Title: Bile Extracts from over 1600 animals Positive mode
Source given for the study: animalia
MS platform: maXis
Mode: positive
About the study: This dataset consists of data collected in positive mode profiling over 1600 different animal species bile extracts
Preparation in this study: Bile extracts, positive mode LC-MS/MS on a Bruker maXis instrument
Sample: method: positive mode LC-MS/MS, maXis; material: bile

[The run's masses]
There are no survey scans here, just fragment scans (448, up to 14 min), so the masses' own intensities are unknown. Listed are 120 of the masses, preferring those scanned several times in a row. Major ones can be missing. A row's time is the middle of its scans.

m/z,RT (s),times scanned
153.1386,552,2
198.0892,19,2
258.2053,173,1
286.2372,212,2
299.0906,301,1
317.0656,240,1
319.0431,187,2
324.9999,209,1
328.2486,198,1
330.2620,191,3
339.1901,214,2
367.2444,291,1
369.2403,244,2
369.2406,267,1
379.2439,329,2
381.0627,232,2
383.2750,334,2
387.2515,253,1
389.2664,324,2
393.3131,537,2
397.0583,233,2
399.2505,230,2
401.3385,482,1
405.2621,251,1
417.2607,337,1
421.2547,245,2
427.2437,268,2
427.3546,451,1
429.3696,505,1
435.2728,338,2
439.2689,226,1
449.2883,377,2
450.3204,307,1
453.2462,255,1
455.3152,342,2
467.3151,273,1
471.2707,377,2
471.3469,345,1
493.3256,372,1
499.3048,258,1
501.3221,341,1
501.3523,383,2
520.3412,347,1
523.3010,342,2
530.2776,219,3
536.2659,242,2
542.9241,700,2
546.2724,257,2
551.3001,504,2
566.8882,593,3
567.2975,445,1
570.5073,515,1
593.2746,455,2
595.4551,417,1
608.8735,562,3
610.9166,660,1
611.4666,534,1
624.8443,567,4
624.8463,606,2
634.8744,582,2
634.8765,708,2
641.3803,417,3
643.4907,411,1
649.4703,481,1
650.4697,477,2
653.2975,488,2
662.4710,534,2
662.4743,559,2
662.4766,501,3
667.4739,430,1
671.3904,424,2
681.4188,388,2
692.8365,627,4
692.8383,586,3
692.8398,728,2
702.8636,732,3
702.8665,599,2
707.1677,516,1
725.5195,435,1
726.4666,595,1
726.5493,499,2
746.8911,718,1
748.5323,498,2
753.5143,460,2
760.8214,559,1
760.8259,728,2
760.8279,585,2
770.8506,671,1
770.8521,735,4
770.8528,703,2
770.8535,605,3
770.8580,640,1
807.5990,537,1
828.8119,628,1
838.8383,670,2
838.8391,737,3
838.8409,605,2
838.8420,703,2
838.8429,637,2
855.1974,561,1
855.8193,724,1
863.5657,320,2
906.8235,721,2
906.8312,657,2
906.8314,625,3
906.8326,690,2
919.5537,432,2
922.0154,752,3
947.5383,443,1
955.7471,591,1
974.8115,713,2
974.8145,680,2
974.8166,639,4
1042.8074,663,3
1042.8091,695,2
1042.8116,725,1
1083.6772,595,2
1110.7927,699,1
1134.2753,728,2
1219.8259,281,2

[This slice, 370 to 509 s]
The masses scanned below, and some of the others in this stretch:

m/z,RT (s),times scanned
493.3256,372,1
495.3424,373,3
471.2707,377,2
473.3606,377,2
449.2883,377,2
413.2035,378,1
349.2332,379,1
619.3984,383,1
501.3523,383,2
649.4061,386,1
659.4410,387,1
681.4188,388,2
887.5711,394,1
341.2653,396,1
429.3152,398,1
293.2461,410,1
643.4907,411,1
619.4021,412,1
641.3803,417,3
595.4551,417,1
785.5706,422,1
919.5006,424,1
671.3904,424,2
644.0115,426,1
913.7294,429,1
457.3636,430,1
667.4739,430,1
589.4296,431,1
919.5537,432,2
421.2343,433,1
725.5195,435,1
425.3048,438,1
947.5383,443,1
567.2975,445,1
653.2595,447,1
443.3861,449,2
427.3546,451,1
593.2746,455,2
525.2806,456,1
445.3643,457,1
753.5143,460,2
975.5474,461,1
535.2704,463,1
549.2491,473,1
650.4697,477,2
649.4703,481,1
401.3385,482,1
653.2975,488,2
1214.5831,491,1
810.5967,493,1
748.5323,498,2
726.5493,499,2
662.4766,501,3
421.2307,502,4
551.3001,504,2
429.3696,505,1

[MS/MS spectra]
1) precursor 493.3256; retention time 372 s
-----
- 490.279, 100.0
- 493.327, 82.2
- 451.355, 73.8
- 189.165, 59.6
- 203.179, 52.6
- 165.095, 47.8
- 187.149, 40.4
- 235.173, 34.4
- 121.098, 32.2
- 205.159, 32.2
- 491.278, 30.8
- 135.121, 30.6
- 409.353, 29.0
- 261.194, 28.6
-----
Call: Ion formula C30H46NaO4+; adduct and structure open. This ion alone may not settle the call. Much of the strong signal is not assigned to this ion.

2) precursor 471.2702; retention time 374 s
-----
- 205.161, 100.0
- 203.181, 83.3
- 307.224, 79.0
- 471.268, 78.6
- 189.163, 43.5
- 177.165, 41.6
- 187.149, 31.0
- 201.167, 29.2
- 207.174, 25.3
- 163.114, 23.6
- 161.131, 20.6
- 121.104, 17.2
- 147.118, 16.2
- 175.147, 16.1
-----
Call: No annotation.

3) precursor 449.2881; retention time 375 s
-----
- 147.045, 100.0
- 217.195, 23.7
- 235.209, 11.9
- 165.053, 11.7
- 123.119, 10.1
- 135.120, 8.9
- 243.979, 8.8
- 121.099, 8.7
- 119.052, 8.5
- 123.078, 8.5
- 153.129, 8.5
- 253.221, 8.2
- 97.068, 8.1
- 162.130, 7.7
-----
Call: Ion formula probably C26H41O6+.
Peak formulas, by exact mass: m/z 147.045 C9H7O2+; m/z 165.053 C9H9O3+; m/z 217.195 C16H25+

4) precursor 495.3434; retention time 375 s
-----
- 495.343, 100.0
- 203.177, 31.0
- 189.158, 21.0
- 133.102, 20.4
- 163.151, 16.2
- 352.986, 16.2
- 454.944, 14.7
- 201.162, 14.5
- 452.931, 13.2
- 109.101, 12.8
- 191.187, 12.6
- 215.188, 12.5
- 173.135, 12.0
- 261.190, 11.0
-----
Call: Ion formula probably C30H48NaO4+.

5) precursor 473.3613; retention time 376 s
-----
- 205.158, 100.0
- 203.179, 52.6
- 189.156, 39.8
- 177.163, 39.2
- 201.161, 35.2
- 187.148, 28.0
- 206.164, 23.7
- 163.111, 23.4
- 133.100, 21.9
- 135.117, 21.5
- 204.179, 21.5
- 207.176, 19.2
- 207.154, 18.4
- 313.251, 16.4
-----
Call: Ion formula C30H49O4+; adduct and structure open.
Possible structures for C30H48O4 [M+H]+ (probability): Maslinic acid, CC1(C)CCC2(C(=O)O)CCC3(C)C(=CCC4C5(C)CC(O)C(O)C(C)(C)C5CCC43C)C2C1, p=10%; Corosolic acid, CC1CCC2(C(=O)O)CCC3(C)C(=CCC4C5(C)CC(O)C(O)C(C)(C)C5CCC43C)C2C1C, p=3%; none of these, p=87%
Peak formulas, by exact mass: m/z 133.100 C10H13+; m/z 135.117 C10H15+; m/z 163.111 C11H15O+; m/z 177.163 C13H21+; m/z 187.148 C14H19+; m/z 203.179 C15H23+; m/z 205.158 C14H21O+; m/z 207.176 C14H23O+; m/z 313.251 C22H33O+

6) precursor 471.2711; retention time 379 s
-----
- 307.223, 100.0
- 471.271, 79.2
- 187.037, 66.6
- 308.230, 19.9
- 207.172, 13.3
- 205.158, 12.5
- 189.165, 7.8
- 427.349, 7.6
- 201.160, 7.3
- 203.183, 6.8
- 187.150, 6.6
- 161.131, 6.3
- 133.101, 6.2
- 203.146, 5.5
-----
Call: Ion formula C26H40NaO6+; adduct and structure open. This ion alone may not settle the call.
Peak formulas, by exact mass: m/z 133.101 C10H13+; m/z 161.131 C12H17+; m/z 187.037 C9H8NaO3+; m/z 207.172 C12H24NaO+; m/z 307.223 C17H32NaO3+; m/z 471.271 precursor

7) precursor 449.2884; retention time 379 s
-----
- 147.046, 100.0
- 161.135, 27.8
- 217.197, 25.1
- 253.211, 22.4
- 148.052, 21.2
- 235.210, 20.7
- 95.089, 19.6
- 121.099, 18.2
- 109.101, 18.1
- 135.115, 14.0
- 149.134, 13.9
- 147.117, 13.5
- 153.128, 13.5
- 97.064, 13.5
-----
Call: Ion formula probably C26H41O6+. This ion alone may not settle the call. Much of the strong signal is not assigned to this ion.

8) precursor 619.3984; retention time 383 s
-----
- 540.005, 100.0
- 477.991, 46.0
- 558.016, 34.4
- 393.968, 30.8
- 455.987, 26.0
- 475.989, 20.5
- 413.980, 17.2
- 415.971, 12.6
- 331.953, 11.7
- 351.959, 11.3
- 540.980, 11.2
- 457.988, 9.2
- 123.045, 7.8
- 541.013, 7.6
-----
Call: Ion formula probably C32H61KNaO7+. This ion alone may not settle the call. Much of the strong signal is not assigned to this ion.

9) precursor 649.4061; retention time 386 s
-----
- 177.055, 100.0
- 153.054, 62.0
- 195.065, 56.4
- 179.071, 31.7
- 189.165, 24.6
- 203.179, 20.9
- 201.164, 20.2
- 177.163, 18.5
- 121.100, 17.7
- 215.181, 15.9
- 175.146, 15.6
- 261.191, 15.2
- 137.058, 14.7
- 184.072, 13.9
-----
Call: No annotation.

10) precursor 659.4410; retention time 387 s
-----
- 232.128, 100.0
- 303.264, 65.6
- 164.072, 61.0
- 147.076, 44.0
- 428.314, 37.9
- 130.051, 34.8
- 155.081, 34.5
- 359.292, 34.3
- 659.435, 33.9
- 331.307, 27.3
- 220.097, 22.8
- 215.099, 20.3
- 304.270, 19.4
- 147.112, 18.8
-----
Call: [M+H]+ of C36H58N4O7; a weak lead is Fusaristatin A, C=C1NC(=O)C(C)C(CCC(C)C(=O)C=CC(C)=CCCC(C)CCCCCC)OC(=O)C(CCC(N)=O)NC(=O)C(C)CNC1=O or something close to it.
Possible structures for C36H58N4O7 [M+H]+ (probability): Fusaristatin A, C=C1NC(=O)C(C)C(CCC(C)C(=O)C=CC(C)=CCCC(C)CCCCCC)OC(=O)C(CCC(N)=O)NC(=O)C(C)CNC1=O, p=40%; none of these, p=60%
Peak formulas, by exact mass: m/z 130.051 C5H8NO3+; m/z 147.076 C5H11N2O3+; m/z 147.112 C6H15N2O2+; m/z 155.081 C7H11N2O2+; m/z 215.099 C4H15N4O6+; m/z 220.097 C12H14NO3+; m/z 232.128 C9H18N3O4+; m/z 303.264 C16H35N2O3+; m/z 331.307 C17H39N4O2+; m/z 659.435 precursor

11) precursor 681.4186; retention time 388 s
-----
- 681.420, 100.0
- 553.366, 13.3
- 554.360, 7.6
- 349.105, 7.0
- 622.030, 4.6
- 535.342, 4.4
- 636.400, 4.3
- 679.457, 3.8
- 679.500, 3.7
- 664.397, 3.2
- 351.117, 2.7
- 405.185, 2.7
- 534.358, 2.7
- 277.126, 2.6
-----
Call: Comes out with scan 10, and together they fit one molecule, C36H58N4O7, as [M+H]+ there and [M+Na]+ here. [M+Na]+ of C36H58N4O7; a weak lead is Fusaristatin A, C=C1NC(=O)C(C)C(CCC(C)C(=O)C=CC(C)=CCCC(C)CCCCCC)OC(=O)C(CCC(N)=O)NC(=O)C(C)CNC1=O or something close to it. This ion alone may not settle the call.
Peak formulas, by exact mass: m/z 636.400 C35H55N3NaO6+ loss of CH3NO; m/z 664.397 C36H55N3NaO7+ loss of NH3; m/z 681.420 precursor

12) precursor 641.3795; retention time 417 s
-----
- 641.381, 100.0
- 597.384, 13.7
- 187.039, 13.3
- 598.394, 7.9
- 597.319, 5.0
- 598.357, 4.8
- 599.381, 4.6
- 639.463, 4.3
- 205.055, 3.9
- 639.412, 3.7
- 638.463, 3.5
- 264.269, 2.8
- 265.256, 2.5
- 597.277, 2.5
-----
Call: Ion formula probably C39H54NaO6+.

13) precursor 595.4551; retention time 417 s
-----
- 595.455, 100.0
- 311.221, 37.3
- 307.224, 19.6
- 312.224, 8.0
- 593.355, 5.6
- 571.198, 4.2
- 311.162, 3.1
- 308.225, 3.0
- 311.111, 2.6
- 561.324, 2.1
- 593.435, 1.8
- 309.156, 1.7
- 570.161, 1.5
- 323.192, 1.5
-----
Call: Ion formula probably C33H64NaO7+. This ion alone may not settle the call.

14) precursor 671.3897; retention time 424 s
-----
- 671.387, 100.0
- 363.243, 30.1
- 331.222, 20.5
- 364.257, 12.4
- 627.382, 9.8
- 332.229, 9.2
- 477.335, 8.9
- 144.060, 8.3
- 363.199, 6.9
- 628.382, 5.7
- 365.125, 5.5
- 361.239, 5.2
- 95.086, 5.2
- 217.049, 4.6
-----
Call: Ion formula C40H56NaO7+; adduct and structure open. This ion alone may not settle the call.

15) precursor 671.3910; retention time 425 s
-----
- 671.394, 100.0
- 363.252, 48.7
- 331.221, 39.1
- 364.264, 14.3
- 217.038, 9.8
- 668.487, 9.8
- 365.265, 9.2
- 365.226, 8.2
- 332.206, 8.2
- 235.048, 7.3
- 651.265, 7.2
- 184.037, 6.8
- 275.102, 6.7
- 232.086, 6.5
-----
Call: [M+Na]+ of C40H56O7; a weak lead is Eucalyptolic acid, COc1cc(C=CC(=O)OC2C(O)CC3(C)C(CCC4(C)C3CC=C3C5CC(C)(C)CCC5(C(=O)O)CCC34C)C2(C)C)ccc1O or something close to it. This ion alone may not settle the call.
Peak formulas, by exact mass: m/z 275.102 C17H16NaO2+; m/z 331.221 C19H32NaO3+; m/z 671.394 precursor

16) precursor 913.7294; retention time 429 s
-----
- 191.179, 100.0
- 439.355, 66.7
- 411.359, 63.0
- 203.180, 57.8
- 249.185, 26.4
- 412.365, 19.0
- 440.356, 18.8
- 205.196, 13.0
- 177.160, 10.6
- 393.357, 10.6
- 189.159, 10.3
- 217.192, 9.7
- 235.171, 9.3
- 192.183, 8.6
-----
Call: Ion formula C60H97O6+; adduct and structure open.
Peak formulas, by exact mass: m/z 191.179 C14H23+; m/z 203.180 C15H23+; m/z 205.196 C15H25+; m/z 235.171 C15H23O2+; m/z 249.185 C16H25O2+; m/z 411.359 C29H47O+; m/z 439.355 C30H47O2+

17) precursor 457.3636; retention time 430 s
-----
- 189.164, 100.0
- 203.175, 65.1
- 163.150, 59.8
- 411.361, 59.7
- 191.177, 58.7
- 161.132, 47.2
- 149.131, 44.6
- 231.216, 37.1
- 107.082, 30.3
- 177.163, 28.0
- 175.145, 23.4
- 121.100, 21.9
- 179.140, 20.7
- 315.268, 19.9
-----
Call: Precursor loses CH2O2 to 411.361.

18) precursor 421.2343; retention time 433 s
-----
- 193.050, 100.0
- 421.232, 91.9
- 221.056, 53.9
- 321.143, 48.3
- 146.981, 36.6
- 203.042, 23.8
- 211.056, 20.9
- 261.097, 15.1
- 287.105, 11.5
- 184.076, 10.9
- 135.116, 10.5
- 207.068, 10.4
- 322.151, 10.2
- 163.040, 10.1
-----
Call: Ion formula probably C18H39NaO7P+.

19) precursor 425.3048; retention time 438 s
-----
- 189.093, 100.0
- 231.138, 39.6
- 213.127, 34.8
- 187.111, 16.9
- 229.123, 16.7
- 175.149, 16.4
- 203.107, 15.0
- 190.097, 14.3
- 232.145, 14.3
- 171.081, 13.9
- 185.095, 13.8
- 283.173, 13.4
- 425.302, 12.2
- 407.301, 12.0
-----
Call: Ion formula probably C28H41O3+.
Peak formulas, by exact mass: m/z 171.081 C12H11O+; m/z 175.149 C13H19+; m/z 185.095 C13H13O+; m/z 187.111 C13H15O+; m/z 203.107 C13H15O2+; m/z 213.127 C15H17O+; m/z 229.123 C15H17O2+; m/z 231.138 C15H19O2+; m/z 425.302 precursor

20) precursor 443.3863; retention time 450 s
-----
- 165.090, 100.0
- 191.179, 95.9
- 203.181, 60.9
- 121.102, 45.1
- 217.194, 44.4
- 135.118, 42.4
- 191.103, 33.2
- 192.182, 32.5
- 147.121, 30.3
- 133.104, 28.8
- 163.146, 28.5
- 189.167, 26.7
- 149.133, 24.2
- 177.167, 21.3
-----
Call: Ion formula C30H51O2+; adduct and structure open.
Peak formulas, by exact mass: m/z 121.102 C9H13+; m/z 135.118 C10H15+; m/z 149.133 C11H17+; m/z 163.146 C12H19+; m/z 165.090 C10H13O2+; m/z 191.179 C14H23+; m/z 217.194 C16H25+

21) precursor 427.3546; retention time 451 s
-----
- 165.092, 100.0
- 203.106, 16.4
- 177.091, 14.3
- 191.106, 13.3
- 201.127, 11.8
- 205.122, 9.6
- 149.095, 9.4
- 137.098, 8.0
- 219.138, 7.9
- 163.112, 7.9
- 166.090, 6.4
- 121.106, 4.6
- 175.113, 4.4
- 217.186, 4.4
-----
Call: Ion formula C29H47O2+; adduct and structure open.
Possible structures for C29H46O2 [M+H]+ (probability): CC(C)=CCCC(C)=CCCC(C)CCCC1(C)CCc2c(C)c(O)c(C)c(C)c2O1, p=48%; none of these, p=52%
Peak formulas, by exact mass: m/z 149.095 C10H13O+; m/z 163.112 C11H15O+; m/z 165.092 C10H13O2+; m/z 177.091 C11H13O2+; m/z 191.106 C12H15O2+; m/z 201.127 C14H17O+; m/z 203.106 C13H15O2+; m/z 205.122 C13H17O2+; m/z 219.138 C14H19O2+

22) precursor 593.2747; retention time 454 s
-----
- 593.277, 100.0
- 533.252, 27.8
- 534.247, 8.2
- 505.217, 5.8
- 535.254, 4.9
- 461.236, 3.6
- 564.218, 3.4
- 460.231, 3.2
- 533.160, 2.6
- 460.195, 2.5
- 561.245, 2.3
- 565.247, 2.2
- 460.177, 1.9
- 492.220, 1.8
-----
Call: Ion formula probably C35H37N4O5+. This ion alone may not settle the call.
Peak formulas, by exact mass: m/z 460.231 C32H30NO2+; m/z 461.236 C30H29N4O+; m/z 492.220 C32H30NO4+; m/z 533.252 C33H33N4O3+ loss of C2H4O2; m/z 561.245 C34H33N4O4+ loss of CH4O; m/z 565.247 C33H33N4O5+ loss of C2H4; m/z 593.277 precursor

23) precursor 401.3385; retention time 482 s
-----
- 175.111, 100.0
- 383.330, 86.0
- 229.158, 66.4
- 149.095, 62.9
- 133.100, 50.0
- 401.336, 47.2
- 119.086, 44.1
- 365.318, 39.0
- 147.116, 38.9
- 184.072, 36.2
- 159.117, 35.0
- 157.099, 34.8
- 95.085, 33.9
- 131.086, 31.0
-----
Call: Formula candidates: C27H45O2+ 0.74; C25H46NaO2+ 0.11. Under C27H45O2+: peaks explained: 383.330 C27H43O+, 365.318 C27H41+, 229.158 C16H21O+, 175.111 C12H15O+, 159.117 C12H15+, 157.099 C12H13+, 149.095 C10H13O+, 147.116 C11H15+, 133.100 C10H13+, 131.086 C10H11+, 119.086 C9H11+, 95.085 C7H11+. Precursor loses H2O to 383.330, 2 H2O to 365.318.

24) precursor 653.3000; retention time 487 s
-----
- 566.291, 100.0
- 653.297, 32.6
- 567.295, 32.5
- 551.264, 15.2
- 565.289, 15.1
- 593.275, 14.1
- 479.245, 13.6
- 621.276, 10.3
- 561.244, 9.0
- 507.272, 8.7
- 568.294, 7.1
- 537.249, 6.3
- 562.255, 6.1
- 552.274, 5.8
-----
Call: C37H41N4O7+; most likely C37H40N4O7 as [M+H]+. No structure assigned.
Possible structures for C37H40N4O7 [M+H]+ (probability): C=Cc1c(C)c2cc3nc(c4c5nc(cc6[nH]c(cc1[nH]2)c(C)c6CC)C(C)=C5C(=O)OC4(OC)C(=O)OC)C(CCC(=O)OC)C3C, p=15%; C=Cc1c(C)c2cc3nc(c(C(=O)C(=O)OC)c4nc(cc5[nH]c(cc1[nH]2)c(C)c5CC)C(C)=C4C(=O)OC)C(CCC(=O)OC)C3C (in silico), p=5%; none of these, p=80%
Peak formulas, by exact mass: m/z 537.249 C32H33N4O4+; m/z 551.264 C33H35N4O4+; m/z 561.244 C34H33N4O4+ loss of C3H8O3; m/z 566.291 C36H40NO5+ loss of CHN3O2; m/z 593.275 C35H37N4O5+ loss of C2H4O2; m/z 653.297 precursor

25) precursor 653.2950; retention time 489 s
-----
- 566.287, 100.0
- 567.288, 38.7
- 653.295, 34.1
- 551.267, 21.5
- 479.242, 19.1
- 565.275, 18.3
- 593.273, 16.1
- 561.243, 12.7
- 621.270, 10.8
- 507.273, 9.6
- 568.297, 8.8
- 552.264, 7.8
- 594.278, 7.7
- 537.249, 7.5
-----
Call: C37H41N4O7+; most likely C37H40N4O7 as [M+H]+. No structure assigned.
Possible structures for C37H40N4O7 [M+H]+ (probability): C=Cc1c(C)c2cc3nc(c4c5nc(cc6[nH]c(cc1[nH]2)c(C)c6CC)C(C)=C5C(=O)OC4(OC)C(=O)OC)C(CCC(=O)OC)C3C, p=15%; C=Cc1c(C)c2cc3nc(c(C(=O)C(=O)OC)c4nc(cc5[nH]c(cc1[nH]2)c(C)c5CC)C(C)=C4C(=O)OC)C(CCC(=O)OC)C3C (in silico), p=5%; none of these, p=80%
Peak formulas, by exact mass: m/z 537.249 C32H33N4O4+; m/z 551.267 C33H35N4O4+; m/z 565.275 C34H37N4O4+ loss of C3H4O3; m/z 593.273 C35H37N4O5+ loss of C2H4O2; m/z 621.270 C36H37N4O6+ loss of CH4O; m/z 653.295 precursor

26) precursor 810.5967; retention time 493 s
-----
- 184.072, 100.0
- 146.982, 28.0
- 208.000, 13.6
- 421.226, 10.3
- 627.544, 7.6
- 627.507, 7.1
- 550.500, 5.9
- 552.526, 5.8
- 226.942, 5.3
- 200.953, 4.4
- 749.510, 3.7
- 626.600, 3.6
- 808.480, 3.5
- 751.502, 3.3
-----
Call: Probably PC 38:4, C46H84NO8P, as [M+H]+.
Peak formulas, by exact mass: m/z 184.072 C5H15NO4P+; m/z 208.000 C5H7NO6P+

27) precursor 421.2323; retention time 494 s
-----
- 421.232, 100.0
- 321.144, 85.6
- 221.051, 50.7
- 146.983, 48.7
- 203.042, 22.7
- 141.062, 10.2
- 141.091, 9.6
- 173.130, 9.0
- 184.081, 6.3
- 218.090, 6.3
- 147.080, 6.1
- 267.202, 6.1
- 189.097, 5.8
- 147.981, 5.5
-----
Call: C18H39NaO7P+; most likely C18H39O7P as [M+Na]+. No structure assigned. Class: Organic phosphoric acids and derivatives.
Possible structures for C18H39O7P [M+Na]+ (probability): Tri(butoxyethyl)phosphate, CCCCOCCOP(=O)(OCCOCCCC)OCCOCCCC, p=17%; none of these, p=83%
Peak formulas, by exact mass: m/z 141.091 C8H13O2+; m/z 146.983 C4H4O4P+; m/z 147.080 C10H11O+; m/z 321.144 C12H27NaO6P+; m/z 421.232 precursor

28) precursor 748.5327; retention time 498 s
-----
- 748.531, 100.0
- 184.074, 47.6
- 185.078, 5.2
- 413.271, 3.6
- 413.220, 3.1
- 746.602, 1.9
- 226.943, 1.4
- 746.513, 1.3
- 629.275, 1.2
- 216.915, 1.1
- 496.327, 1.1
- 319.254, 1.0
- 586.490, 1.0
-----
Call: Ion formula probably C43H75NO7P+.
Peak formulas, by exact mass: m/z 184.074 C5H15NO4P+; m/z 413.271 C26H37O4+; m/z 748.531 precursor

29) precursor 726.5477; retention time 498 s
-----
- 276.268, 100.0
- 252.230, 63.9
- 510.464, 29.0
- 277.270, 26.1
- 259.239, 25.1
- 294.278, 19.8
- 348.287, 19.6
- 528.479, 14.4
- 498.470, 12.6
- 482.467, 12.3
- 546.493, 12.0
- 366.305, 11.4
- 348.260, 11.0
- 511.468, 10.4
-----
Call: Probably HexCer 35:3;O3, C41H75NO9, as [M+H]+.
Peak formulas, by exact mass: m/z 252.230 C16H30NO+; m/z 276.268 C19H34N+; m/z 294.278 C19H36NO+; m/z 498.470 C34H60NO+; m/z 528.479 C35H62NO2+

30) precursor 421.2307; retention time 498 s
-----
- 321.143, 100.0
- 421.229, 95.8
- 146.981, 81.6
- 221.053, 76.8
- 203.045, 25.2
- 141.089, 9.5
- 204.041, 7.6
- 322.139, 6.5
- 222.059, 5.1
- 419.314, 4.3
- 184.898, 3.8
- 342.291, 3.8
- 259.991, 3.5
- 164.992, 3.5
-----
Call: C18H39NaO7P+; most likely C18H39O7P as [M+Na]+. No structure assigned.
Possible structures for C18H39O7P [M+Na]+ (probability): Tri(butoxyethyl)phosphate, CCCCOCCOP(=O)(OCCOCCCC)OCCOCCCC, p=17%; none of these, p=83%
Peak formulas, by exact mass: m/z 146.981 C2H5NaO4P+; m/z 221.053 C6H15NaO5P+; m/z 321.143 C12H27NaO6P+; m/z 421.229 precursor

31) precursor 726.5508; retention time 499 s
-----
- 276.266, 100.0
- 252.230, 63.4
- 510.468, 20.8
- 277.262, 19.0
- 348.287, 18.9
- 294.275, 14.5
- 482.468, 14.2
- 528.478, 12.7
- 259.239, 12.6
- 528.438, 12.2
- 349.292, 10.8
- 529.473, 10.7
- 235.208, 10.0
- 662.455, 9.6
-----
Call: Probably HexCer 35:3;O3, C41H75NO9, as [M+H]+.
Peak formulas, by exact mass: m/z 252.230 C16H30NO+; m/z 259.239 C19H31+; m/z 276.266 C19H34N+; m/z 348.287 C22H38NO2+; m/z 528.478 C35H62NO2+; m/z 529.473 C39H61+

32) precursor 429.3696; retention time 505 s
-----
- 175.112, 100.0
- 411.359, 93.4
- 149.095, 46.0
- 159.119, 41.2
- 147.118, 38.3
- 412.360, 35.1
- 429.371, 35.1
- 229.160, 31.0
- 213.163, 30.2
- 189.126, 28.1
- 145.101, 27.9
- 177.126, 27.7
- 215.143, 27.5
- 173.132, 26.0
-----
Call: [M+H]+ of C29H48O2; a weak lead is CCC(CCC(C)C1CCC2C3C(=O)C=C4CC(O)CCC4(C)C3CCC12C)C(C)C or something close to it.
Possible structures for C29H48O2 [M+H]+ (probability): CCC(CCC(C)C1CCC2C3C(=O)C=C4CC(O)CCC4(C)C3CCC12C)C(C)C, p=24%; 6alpha-hydroxystigmast-4-en-3-one, CCC(CCC(C)C1CCC2C3CC(O)C4=CC(=O)CCC4(C)C3CCC12C)C(C)C, p=10%; CCC(CCC(C)C1CCC2C3C(C=O)=C4CC(O)CCC4(C)C3CCC12C)C(C)C, p=5%; none of these, p=61%
Peak formulas, by exact mass: m/z 145.101 C11H13+; m/z 147.118 C11H15+; m/z 149.095 C10H13O+; m/z 173.132 C13H17+; m/z 175.112 C12H15O+; m/z 177.126 C12H17O+; m/z 189.126 C13H17O+; m/z 213.163 C16H21+; m/z 215.143 C15H19O+; m/z 229.160 C16H21O+; m/z 411.359 C29H47O+ loss of H2O; m/z 429.371 precursor

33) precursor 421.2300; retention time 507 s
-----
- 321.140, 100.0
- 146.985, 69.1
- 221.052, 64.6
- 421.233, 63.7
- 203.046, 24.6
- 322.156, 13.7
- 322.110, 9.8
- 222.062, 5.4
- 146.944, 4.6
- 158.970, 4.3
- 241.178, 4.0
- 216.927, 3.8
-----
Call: Ion formula C18H39NaO7P+; adduct and structure open. This scan alone may not settle the call.

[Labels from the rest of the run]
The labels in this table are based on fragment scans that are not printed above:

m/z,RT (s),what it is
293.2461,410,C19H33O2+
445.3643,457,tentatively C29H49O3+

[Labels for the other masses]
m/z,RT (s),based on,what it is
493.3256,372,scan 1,probably C30H46NaO4+ (the spectrum may be mixed)
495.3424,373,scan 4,tentatively C30H48NaO4+
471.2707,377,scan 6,probably C26H40NaO6+
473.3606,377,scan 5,C30H49O4+
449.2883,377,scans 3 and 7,tentatively C26H41O6+
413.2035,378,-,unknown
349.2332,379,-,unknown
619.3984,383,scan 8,tentatively C32H61KNaO7+ (the spectrum may be mixed)
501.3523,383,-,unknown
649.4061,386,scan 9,unknown
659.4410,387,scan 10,"tentatively Fusaristatin A or an isomer, C36H58N4O7 [M+H]+"
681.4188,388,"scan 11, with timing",probably [M+Na]+ of the molecule that gives 659.4410 (tentatively Fusaristatin A or an isomer)
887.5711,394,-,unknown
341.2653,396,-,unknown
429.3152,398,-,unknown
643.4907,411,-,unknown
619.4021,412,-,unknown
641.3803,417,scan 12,tentatively C39H54NaO6+
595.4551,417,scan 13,tentatively C33H64NaO7+
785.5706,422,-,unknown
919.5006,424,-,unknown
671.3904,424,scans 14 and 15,"tentatively Eucalyptolic acid or an isomer, C40H56O7 [M+Na]+"
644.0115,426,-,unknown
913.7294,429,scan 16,C60H97O6+
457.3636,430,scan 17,unknown
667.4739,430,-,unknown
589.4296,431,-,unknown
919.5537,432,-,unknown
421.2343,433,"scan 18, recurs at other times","tentatively C18H39NaO7P+ (perhaps background, or a peak's tail)"
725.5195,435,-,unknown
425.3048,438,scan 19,tentatively C28H41O3+
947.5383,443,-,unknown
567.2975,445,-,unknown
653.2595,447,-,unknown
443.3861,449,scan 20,C30H51O2+
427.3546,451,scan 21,C29H47O2+
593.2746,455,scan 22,tentatively C35H37N4O5+
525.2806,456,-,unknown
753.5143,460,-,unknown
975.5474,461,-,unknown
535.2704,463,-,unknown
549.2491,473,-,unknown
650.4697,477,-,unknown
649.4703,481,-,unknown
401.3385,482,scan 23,unknown
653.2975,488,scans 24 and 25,probably C37H40N4O7 [M+H]+
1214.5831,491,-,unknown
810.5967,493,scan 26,"likely PC 38:4, C46H84NO8P [M+H]+"
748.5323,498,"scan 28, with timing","tentatively C43H75NO7P+, though it may just be [M+Na]+ of the molecule that gives 726.5493 (likely HexCer 35:3;O3)"
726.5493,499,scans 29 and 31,"likely HexCer 35:3;O3, C41H75NO9 [M+H]+"
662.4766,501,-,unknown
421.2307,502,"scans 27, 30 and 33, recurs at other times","probably C18H39O7P [M+Na]+ (perhaps background, or a peak's tail)"
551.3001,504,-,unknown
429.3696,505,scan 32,"tentatively CCC(CCC(C)C1CCC2C3C(=O)C=C4CC(O)CCC4(C)C3CCC12C)C(C)C or an isomer, C29H48O2 [M+H]+"

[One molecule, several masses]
- At 387 s, 2 masses probably come from one molecule, tentatively Fusaristatin A or an isomer (C36H58N4O7): 659.4410 [M+H]+ and 681.4188 [M+Na]+.